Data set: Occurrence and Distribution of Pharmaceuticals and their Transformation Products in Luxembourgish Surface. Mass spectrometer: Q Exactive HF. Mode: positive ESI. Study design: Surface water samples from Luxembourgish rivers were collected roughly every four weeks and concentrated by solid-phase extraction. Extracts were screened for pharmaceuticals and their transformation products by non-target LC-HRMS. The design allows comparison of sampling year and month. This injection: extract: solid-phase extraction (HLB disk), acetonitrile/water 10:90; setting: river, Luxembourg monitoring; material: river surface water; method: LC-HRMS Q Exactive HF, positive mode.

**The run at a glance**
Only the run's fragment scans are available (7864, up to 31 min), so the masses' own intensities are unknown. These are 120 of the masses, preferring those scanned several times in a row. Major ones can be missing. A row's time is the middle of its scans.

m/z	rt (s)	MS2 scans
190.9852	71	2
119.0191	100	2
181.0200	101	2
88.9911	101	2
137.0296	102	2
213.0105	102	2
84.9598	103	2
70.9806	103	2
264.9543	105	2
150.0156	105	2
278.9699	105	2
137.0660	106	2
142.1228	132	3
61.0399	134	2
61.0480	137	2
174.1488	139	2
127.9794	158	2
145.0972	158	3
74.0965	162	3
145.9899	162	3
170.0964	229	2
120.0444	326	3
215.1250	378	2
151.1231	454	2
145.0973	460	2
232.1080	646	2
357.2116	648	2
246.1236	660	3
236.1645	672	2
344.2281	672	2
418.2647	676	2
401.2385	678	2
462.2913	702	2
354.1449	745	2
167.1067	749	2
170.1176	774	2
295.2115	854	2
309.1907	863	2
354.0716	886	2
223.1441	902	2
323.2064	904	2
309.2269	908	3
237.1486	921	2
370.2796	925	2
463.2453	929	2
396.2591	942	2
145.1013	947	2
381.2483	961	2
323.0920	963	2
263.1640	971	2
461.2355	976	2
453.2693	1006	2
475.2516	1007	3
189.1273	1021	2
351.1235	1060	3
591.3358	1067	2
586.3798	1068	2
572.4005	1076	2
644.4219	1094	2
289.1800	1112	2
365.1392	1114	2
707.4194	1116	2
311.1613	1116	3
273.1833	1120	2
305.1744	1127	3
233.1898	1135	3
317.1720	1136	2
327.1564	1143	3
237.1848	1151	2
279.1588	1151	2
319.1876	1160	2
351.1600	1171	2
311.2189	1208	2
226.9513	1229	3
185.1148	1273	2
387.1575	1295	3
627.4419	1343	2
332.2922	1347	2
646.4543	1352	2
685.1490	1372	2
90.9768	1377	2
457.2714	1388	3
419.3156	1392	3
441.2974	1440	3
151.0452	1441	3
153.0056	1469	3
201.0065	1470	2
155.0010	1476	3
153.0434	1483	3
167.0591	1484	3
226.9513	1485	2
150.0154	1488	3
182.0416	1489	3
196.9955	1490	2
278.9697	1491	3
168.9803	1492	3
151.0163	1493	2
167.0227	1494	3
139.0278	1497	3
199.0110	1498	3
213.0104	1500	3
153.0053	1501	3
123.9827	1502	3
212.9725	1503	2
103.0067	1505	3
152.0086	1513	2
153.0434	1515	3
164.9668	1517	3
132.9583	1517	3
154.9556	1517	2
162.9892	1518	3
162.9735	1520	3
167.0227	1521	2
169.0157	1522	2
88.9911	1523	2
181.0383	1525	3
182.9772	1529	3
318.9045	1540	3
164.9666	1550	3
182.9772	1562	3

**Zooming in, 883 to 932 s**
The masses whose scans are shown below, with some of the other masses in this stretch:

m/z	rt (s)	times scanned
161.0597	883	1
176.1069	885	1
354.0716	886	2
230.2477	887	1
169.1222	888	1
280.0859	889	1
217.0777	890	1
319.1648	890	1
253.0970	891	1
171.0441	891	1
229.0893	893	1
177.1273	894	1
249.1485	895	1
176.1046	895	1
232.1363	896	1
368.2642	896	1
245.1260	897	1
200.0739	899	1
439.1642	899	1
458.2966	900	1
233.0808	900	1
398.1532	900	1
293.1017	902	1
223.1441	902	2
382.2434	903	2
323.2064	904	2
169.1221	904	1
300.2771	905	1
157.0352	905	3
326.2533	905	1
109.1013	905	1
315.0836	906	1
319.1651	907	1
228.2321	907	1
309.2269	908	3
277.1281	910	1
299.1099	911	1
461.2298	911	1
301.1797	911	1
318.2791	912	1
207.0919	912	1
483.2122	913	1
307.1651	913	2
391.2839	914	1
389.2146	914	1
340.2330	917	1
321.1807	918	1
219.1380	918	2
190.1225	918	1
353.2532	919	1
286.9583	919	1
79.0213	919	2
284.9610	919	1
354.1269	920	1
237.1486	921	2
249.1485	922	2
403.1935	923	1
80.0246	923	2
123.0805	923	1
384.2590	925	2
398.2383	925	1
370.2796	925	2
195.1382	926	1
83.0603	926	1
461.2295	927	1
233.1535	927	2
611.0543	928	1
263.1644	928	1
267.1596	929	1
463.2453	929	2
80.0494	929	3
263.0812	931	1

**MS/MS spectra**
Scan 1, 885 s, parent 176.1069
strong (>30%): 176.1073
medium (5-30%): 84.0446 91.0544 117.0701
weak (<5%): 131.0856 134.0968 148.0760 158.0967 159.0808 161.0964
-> Ion C11H14NO+, likely [M+H]+ of C11H13NO; structure open.
Assigned peaks:
176.1073 C11H14NO+ precursor
159.0808 C11H11O+ (NH3 lost)
158.0967 C11H12N+ (H2O lost)
148.0760 C9H10NO+ (C2H4 lost)
134.0968 C9H12N+ (C2H2O lost)
131.0856 C10H11+ (CH3NO lost)
117.0701 C9H9+ (C2H5NO lost)
91.0544 C7H7+ (C4H7NO lost)
84.0446 C4H6NO+ (C7H8 lost)
Chance of each structure:
O=C1CCC(Cc2ccccc2)N1 as [M+H]+ 20%
4-amino-5-phenylpentanoic acid, NC(CCC(=O)O)Cc1ccccc1 as [M+H-H2O]+ 3%
none of these 77%

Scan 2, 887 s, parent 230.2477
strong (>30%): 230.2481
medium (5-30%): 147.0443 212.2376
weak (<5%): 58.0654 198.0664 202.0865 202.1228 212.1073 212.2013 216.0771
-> Ion C14H32NO+, likely [M+H]+ of C14H31NO; structure open.
Assigned peaks:
230.2481 C14H32NO+ precursor
212.2376 C14H30N+ (H2O lost)
58.0654 C3H8N+ (C11H24O lost)

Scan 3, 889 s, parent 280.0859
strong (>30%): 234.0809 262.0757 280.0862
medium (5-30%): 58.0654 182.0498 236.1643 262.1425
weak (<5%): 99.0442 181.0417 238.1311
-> Ion C11H14N5O2S+, likely [M+H]+ of C11H13N5O2S; structure open. Class: Imidazopyrimidines.
Assigned peaks:
280.0862 C11H14N5O2S+ precursor
262.0757 C11H12N5OS+ (H2O lost)
234.0809 C10H12N5S+ (CH2O2 lost)
182.0498 C6H8N5S+ (C5H6O2 lost)
99.0442 C5H7O2+ (C6H7N5S lost)
58.0654 C3H8N+
Chance of each structure for C11H13N5O2S [M+H]+:
CSc1nc(NCC=C(C)C(=O)O)c2[nH]cnc2n1 (in silico) 22%
none of these 78%

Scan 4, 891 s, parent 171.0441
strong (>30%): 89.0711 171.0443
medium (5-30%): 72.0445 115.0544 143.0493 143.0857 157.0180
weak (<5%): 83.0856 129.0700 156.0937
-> Precursor loses CO to 143.0493. Low-mass fragments fit 115.0544 C9H7+, 89.0711 C3H9N2O+. Formula: undetermined. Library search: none.

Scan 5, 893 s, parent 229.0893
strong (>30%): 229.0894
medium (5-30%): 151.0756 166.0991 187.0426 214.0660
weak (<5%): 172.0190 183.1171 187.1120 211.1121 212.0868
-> Tentative composition C11H17O3S+.
Assigned peaks:
229.0894 C11H17O3S+ precursor
214.0660 C10H14O3S+•
212.0868 C11H16O2S+•
187.0426 C8H11O3S+ (C3H6 lost)
166.0991 C10H14O2+•
151.0756 C9H11O2+ (C2H6OS lost)

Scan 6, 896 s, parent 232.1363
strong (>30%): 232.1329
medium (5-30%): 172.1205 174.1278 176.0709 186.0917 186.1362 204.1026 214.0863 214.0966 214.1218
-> Formula: undetermined. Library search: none.

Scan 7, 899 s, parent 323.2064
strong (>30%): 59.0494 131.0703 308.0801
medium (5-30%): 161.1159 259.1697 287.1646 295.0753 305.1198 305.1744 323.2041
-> Composition C15H31O7+; not identified further. A better scan would help confirm this.

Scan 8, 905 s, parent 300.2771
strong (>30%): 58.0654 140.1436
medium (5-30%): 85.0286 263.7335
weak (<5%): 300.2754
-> Low-mass fragments fit 85.0286 C4H5O2+, 58.0654 C3H8N+. Formula: undetermined. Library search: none.

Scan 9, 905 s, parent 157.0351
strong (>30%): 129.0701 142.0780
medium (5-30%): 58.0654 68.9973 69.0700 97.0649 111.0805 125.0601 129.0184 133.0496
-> Tentative composition C4H13O2S2+. This ion alone may not settle the call.

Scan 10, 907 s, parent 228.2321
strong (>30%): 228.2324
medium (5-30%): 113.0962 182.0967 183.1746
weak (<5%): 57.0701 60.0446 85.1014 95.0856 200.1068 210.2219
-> Composition C14H30NO+; not identified further.
Assigned peaks:
228.2324 C14H30NO+ precursor
210.2219 C14H28N+ (H2O lost)
183.1746 C12H23O+ (C2H7N lost)
113.0962 C7H13O+ (C7H17N lost)
95.0856 C7H11+
85.1014 C6H13+ (C8H17NO lost)
60.0446 C2H6NO+ (C12H24 lost)
57.0701 C4H9+ (C10H21NO lost)
Chance of each structure for C14H29NO [M+H]+:
Tetradecanamide, CCCCCCCCCCCCCC(N)=O 19%
NN-Dimethyllauramide, CCCCCCCCCCCC(=O)N(C)C 6%
none of these 75%

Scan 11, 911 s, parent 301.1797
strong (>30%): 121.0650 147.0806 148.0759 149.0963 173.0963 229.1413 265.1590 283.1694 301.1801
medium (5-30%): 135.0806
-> Composition C19H25O3+; not identified further.
Assigned peaks:
301.1801 C19H25O3+ precursor
283.1694 C19H23O2+ (H2O lost)
265.1590 C19H21O+ (2 H2O lost)
173.0963 C12H13O+ (C7H12O2 lost)
149.0963 C10H13O+ (C9H12O2 lost)
147.0806 C10H11O+ (C9H14O2 lost)
135.0806 C9H11O+ (C10H14O2 lost)
121.0650 C8H9O+ (C11H16O2 lost)

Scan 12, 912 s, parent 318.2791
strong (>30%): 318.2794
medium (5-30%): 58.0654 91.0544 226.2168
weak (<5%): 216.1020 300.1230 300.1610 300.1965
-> Ion C21H36NO+, likely [M]+ of C21H36NO; structure open. Class: Benzene and substituted derivatives.
Assigned peaks:
318.2794 C21H36NO+ precursor
226.2168 C14H28NO+ (C7H8 lost)
91.0544 C7H7+
58.0654 C3H8N+
Chance of each structure for C21H36NO [M]+:
CC(=O)CCCCCCCCCC[N+](C)(C)Cc1ccccc1 (in silico) 23%
none of these 77%

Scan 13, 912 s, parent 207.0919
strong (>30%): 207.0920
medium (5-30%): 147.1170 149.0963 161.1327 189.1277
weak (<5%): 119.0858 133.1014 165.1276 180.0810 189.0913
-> Tentative composition C14H11N2+. The call may need more than this one scan.

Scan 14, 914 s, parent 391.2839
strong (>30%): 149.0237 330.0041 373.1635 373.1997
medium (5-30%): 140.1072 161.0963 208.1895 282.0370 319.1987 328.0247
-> Tentative composition C24H39O4+.

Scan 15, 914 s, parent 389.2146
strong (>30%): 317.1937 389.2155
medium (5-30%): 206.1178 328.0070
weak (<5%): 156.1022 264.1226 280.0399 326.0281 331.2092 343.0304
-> Ion C17H34NaO8+, likely [M+Na]+ of C17H34O8; structure open. This ion alone may not settle the call.
Assigned peaks:
389.2155 C17H34NaO8+ precursor
331.2092 C15H32NaO6+ (C2H2O2 lost)
317.1937 C14H30NaO6+ (C3H4O2 lost)

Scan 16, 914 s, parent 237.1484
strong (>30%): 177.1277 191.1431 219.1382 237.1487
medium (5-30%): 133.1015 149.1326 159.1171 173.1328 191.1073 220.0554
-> Ion C14H21O3+, likely [M+H]+ of C14H20O3; structure open.
Assigned peaks:
237.1487 C14H21O3+ precursor
219.1382 C14H19O2+ (H2O lost)
191.1431 C13H19O+ (CH2O2 lost)
191.1073 C12H15O2+ (C2H6O lost)
177.1277 C12H17O+ (C2H4O2 lost)
173.1328 C13H17+ (CH2O2 + H2O lost)
159.1171 C12H15+ (C2H6O3 lost)
149.1326 C11H17+ (C3H4O3 lost)
133.1015 C10H13+ (C4H8O3 lost)
Chance of each structure for C14H20O3 [M+H]+:
CC(=O)C=C(C)C12OOC(C=C1C)CC2(C)C 17%
foedanolide, CCCCC1C(=O)C(C)=C(C)C12CCC(=O)O2 4%
none of these 79%

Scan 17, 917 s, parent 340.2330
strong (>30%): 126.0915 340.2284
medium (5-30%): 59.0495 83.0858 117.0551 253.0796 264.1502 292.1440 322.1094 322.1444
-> Low-mass fragments fit 126.0915 C7H12NO+, 117.0551 C5H9O3+, 83.0858 C6H11+, 59.0495 C3H7O+. Formula: undetermined. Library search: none.

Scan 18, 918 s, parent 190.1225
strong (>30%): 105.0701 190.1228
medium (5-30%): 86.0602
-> Composition C12H16NO+; not identified further.
Assigned peaks:
190.1228 C12H16NO+ precursor
105.0701 C8H9+ (C4H7NO lost)
86.0602 C4H8NO+ (C8H8 lost)

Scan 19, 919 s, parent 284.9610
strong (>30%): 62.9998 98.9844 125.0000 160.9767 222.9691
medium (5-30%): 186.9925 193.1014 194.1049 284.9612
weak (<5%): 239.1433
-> Tris(2-chloroethyl) phosphate, C6H12Cl3O4P, [M+H]+, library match (level 2). SMILES C(CCl)OP(=O)(OCCCl)OCCCl. Belongs to Organic acids and derivatives / Organic phosphoric acids and derivatives.

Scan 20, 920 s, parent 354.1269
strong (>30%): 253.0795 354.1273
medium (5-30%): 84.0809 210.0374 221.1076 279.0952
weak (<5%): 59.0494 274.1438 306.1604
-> Ion C19H20N3O2S+, likely [M+H]+ of C19H19N3O2S; structure open. Class: Benzothiazepines.
Assigned peaks:
354.1273 C19H20N3O2S+ precursor
306.1604 C19H20N3O+ (OS lost)
279.0952 C17H15N2S+ (C2H5NO2 lost)
253.0795 C15H13N2S+ (C4H7NO2 lost)
221.1076 C15H13N2+ (C4H7NO2S lost)
210.0374 C13H8NS+ (C6H12N2O2 lost)
84.0809 C5H10N+
59.0494 C3H7O+
Chance of each structure for C19H19N3O2S [M+H]+:
O=C(O)CN1CCN(C2=Nc3ccccc3Sc3ccccc32)CC1 (in silico) 20%
none of these 80%

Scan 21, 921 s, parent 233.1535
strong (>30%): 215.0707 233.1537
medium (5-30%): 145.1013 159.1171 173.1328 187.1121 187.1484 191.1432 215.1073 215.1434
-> Composition C15H21O2+; not identified further.
Assigned peaks:
233.1537 C15H21O2+ precursor
215.1434 C15H19O+ (H2O lost)
191.1432 C13H19O+ (C2H2O lost)
187.1484 C14H19+ (CH2O2 lost)
187.1121 C13H15O+ (C2H6O lost)
173.1328 C13H17+ (C2H4O2 lost)
159.1171 C12H15+ (C3H6O2 lost)
145.1013 C11H13+ (C4H8O2 lost)

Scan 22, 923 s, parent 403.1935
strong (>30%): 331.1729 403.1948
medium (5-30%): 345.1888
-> Ion C17H32NaO9+, likely [M+Na]+ of C17H32O9; structure open. Class: Carboxylic acids and derivatives.
Assigned peaks:
403.1948 C17H32NaO9+ precursor
345.1888 C15H30NaO7+ (C2H2O2 lost)
331.1729 C14H28NaO7+ (C3H4O2 lost)
Chance of each structure for C17H32O9 [M+Na]+:
C=CCOCCOCCOCCOCCOCCOCCOCC(=O)O 21%
C=COCCOCCOCCOCCOCCOCCOCCC(=O)O 13%
C=CC(=O)OCCOCCOCCOCCOCCOCCOCCO 4%
none of these 62%

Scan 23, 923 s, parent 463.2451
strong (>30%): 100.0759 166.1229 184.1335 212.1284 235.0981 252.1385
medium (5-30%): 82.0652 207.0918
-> Composition C25H31N6O3+; not identified further. A better scan would help confirm this.
Assigned peaks:
252.1385 C17H18NO+
235.0981 C14H11N4+
212.1284 C11H18NO3+
207.0918 C14H11N2+
184.1335 C10H18NO2+
166.1229 C10H16NO+
100.0759 C5H10NO+
82.0652 C5H8N+

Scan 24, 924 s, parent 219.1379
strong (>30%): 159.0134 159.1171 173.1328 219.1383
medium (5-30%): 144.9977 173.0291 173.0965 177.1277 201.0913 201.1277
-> Elutes with scan 16, and the two masses fit one molecule, C14H20O3, as [M+H]+ there and [M+H-H2O]+ here. The ion is then C14H19O2+.
Assigned peaks:
219.1383 C14H19O2+ precursor
201.1277 C14H17O+ (H2O lost)
177.1277 C12H17O+ (C2H2O lost)
173.1328 C13H17+ (CH2O2 lost)
173.0965 C12H13O+ (C2H6O lost)
159.1171 C12H15+ (C2H4O2 lost)

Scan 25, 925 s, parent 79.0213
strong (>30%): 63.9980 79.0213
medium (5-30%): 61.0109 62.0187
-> Best structure, with high confidence: Dimethyl sulfoxide, C[S+](C)[O-] (C2H6OS, [M+H]+).
Assigned peaks:
79.0213 C2H7OS+ precursor
61.0109 C2H5S+ (H2O lost)
Chance of each structure for C2H6OS [M+H]+:
Dimethyl sulfoxide, C[S+](C)[O-] 90%
none of these 10%

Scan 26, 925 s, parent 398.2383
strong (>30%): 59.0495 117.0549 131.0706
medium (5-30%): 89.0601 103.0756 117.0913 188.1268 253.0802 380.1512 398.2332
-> Appears at about the same time as scan 22, and the two masses fit one molecule, C17H32O9, as [M+Na]+ there and [M+NH4]+ here. So this ion is probably C17H36NO9+.
Assigned peaks:
131.0706 C6H11O3+
117.0913 C6H13O2+
117.0549 C5H9O3+
103.0756 C5H11O2+
89.0601 C4H9O2+
59.0495 C3H7O+

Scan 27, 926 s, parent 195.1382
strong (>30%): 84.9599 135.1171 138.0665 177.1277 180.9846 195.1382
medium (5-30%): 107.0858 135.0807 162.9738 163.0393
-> Composition C12H19O2+; not identified further.
Assigned peaks:
195.1382 C12H19O2+ precursor
177.1277 C12H17O+ (H2O lost)
135.1171 C10H15+ (C2H4O2 lost)
135.0807 C9H11O+ (C3H8O lost)
107.0858 C8H11+ (C4H8O2 lost)

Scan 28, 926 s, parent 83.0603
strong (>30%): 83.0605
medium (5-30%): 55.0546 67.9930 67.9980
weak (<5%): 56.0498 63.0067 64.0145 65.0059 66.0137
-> Ion C4H7N2+, likely [M+H]+ of C4H6N2; structure open.

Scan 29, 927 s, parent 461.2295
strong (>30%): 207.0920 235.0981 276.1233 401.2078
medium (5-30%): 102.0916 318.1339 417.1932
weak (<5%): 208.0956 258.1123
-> Ion C25H29N6O3+, likely [M+H]+ of C25H28N6O3; structure open.
Assigned peaks:
417.1932 C24H25N4O3+ (CH4N2 lost)
401.2078 C23H25N6O+ (C2H4O2 lost)
258.1123 C15H16NO3+
235.0981 C14H11N4+
207.0920 C14H11N2+
102.0916 C5H12NO+

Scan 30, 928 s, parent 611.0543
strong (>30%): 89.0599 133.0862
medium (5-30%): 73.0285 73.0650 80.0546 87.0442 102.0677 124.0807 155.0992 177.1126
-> Low-mass fragments fit 133.0862 C6H13O3+, 89.0599 C4H9O2+, 87.0442 C4H7O2+, 73.0650 C4H9O+, 73.0285 C3H5O2+. Formula: undetermined. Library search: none.

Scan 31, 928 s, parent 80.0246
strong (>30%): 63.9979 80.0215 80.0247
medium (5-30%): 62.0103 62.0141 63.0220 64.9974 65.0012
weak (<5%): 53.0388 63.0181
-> Composition C2H7OS+; not identified further. What was isolated is the M+1 isotope of that ion.

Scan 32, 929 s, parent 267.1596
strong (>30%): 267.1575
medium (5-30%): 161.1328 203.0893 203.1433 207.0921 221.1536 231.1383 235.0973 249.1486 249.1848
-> Precursor loses H2O to 249.1486, 2 H2O to 231.1383, CH2O2 to 221.1536, CH2O2 + H2O to 203.1433. Low-mass fragments fit 161.1328 C12H17+. Formula: undetermined. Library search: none.

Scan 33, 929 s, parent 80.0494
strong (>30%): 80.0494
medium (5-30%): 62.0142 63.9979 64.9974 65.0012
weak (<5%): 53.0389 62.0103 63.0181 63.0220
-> Tentative composition C5H6N+.

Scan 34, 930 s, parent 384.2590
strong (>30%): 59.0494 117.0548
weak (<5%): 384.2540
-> Ion C17H38NO8+, likely [M+NH4]+ of C17H34O8; structure open. Class: Carboxylic acids and derivatives.
Assigned peaks:
117.0548 C5H9O3+
59.0494 C3H7O+

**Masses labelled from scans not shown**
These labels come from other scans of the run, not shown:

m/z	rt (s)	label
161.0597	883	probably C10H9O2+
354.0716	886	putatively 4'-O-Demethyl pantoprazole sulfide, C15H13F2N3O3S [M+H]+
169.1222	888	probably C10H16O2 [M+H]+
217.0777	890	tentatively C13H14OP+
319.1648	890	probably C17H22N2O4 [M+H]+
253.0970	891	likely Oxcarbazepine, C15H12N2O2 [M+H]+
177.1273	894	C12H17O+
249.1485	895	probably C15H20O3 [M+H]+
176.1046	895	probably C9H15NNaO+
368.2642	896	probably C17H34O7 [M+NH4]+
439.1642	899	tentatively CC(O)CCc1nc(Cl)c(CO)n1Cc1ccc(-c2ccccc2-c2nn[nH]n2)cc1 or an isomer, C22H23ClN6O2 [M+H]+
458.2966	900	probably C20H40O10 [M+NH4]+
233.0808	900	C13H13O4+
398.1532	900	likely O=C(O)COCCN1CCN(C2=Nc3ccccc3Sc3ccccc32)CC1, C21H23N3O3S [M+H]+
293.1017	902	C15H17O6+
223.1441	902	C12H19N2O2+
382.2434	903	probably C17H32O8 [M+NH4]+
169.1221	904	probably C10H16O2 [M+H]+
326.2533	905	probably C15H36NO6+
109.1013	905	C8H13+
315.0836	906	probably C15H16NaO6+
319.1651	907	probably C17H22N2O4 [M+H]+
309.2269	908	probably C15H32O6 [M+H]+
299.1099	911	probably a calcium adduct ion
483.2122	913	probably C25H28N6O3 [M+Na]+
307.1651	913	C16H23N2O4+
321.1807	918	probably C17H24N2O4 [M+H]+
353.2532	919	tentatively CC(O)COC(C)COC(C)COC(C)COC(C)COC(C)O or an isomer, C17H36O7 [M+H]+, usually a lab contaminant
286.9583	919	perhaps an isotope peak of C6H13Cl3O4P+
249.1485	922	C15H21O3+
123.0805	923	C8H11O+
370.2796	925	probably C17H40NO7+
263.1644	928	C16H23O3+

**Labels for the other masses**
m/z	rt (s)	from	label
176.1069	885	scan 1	probably C11H13NO [M+H]+
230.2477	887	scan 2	probably C14H31NO [M+H]+
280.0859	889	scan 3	probably C11H13N5O2S [M+H]+
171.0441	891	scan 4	not assigned
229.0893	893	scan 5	tentatively C11H17O3S+
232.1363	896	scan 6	not assigned
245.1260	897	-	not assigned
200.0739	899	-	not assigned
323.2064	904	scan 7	probably C15H31O7+
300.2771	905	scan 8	not assigned
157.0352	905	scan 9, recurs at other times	tentatively C4H13O2S2+ (perhaps background, or a peak's tail)
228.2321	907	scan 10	C14H30NO+
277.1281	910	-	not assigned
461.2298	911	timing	probably [M+H]+ of the molecule that gives 483.2122 (C25H28N6O3)
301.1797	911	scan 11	C19H25O3+
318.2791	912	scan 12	probably C21H36NO [M]+
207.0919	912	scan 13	tentatively C14H11N2+
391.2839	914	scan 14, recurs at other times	tentatively C24H39O4+ (perhaps background, or a peak's tail)
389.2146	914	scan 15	probably C17H34O8 [M+Na]+
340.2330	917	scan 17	not assigned
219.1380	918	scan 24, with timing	probably [M+H-H2O]+ of the molecule that gives 237.1486 (C14H20O3)
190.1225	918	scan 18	C12H16NO+
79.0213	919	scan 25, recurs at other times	Dimethyl sulfoxide, C2H6OS [M+H]+, usually a lab contaminant (perhaps background, or a peak's tail)
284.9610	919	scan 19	putatively Tris(2-chloroethyl) phosphate, C6H12Cl3O4P [M+H]+, usually a lab contaminant
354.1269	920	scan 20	probably C19H19N3O2S [M+H]+
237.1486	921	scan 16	probably C14H20O3 [M+H]+
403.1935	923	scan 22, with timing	probably [M+Na]+ of the molecule that gives 398.2383 (C17H32O9)
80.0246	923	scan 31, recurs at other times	perhaps an isotope peak of C2H7OS+ (perhaps background, or a peak's tail)
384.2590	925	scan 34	probably C17H34O8 [M+NH4]+
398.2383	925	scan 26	probably C17H32O9 [M+NH4]+
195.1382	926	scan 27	C12H19O2+
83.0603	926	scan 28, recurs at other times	probably C4H6N2 [M+H]+ (perhaps background, or a peak's tail)
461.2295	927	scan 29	probably C25H28N6O3 [M+H]+
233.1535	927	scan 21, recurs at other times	C15H21O2+ (perhaps background, or a peak's tail)
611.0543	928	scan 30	not assigned
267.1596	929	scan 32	not assigned
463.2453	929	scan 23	probably C25H31N6O3+
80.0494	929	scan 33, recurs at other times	tentatively C5H6N+ (perhaps background, or a peak's tail)
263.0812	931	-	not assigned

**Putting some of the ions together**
- At 913 s, 2 masses probably come from one molecule, C25H28N6O3: 483.2122 [M+Na]+ and 461.2298 [M+H]+.
- At 921 s, 2 masses probably come from one molecule, C14H20O3: 237.1486 [M+H]+ and 219.1380 [M+H-H2O]+.
- At 925 s, 2 masses probably come from one molecule, C17H32O9: 398.2383 [M+NH4]+ and 403.1935 [M+Na]+.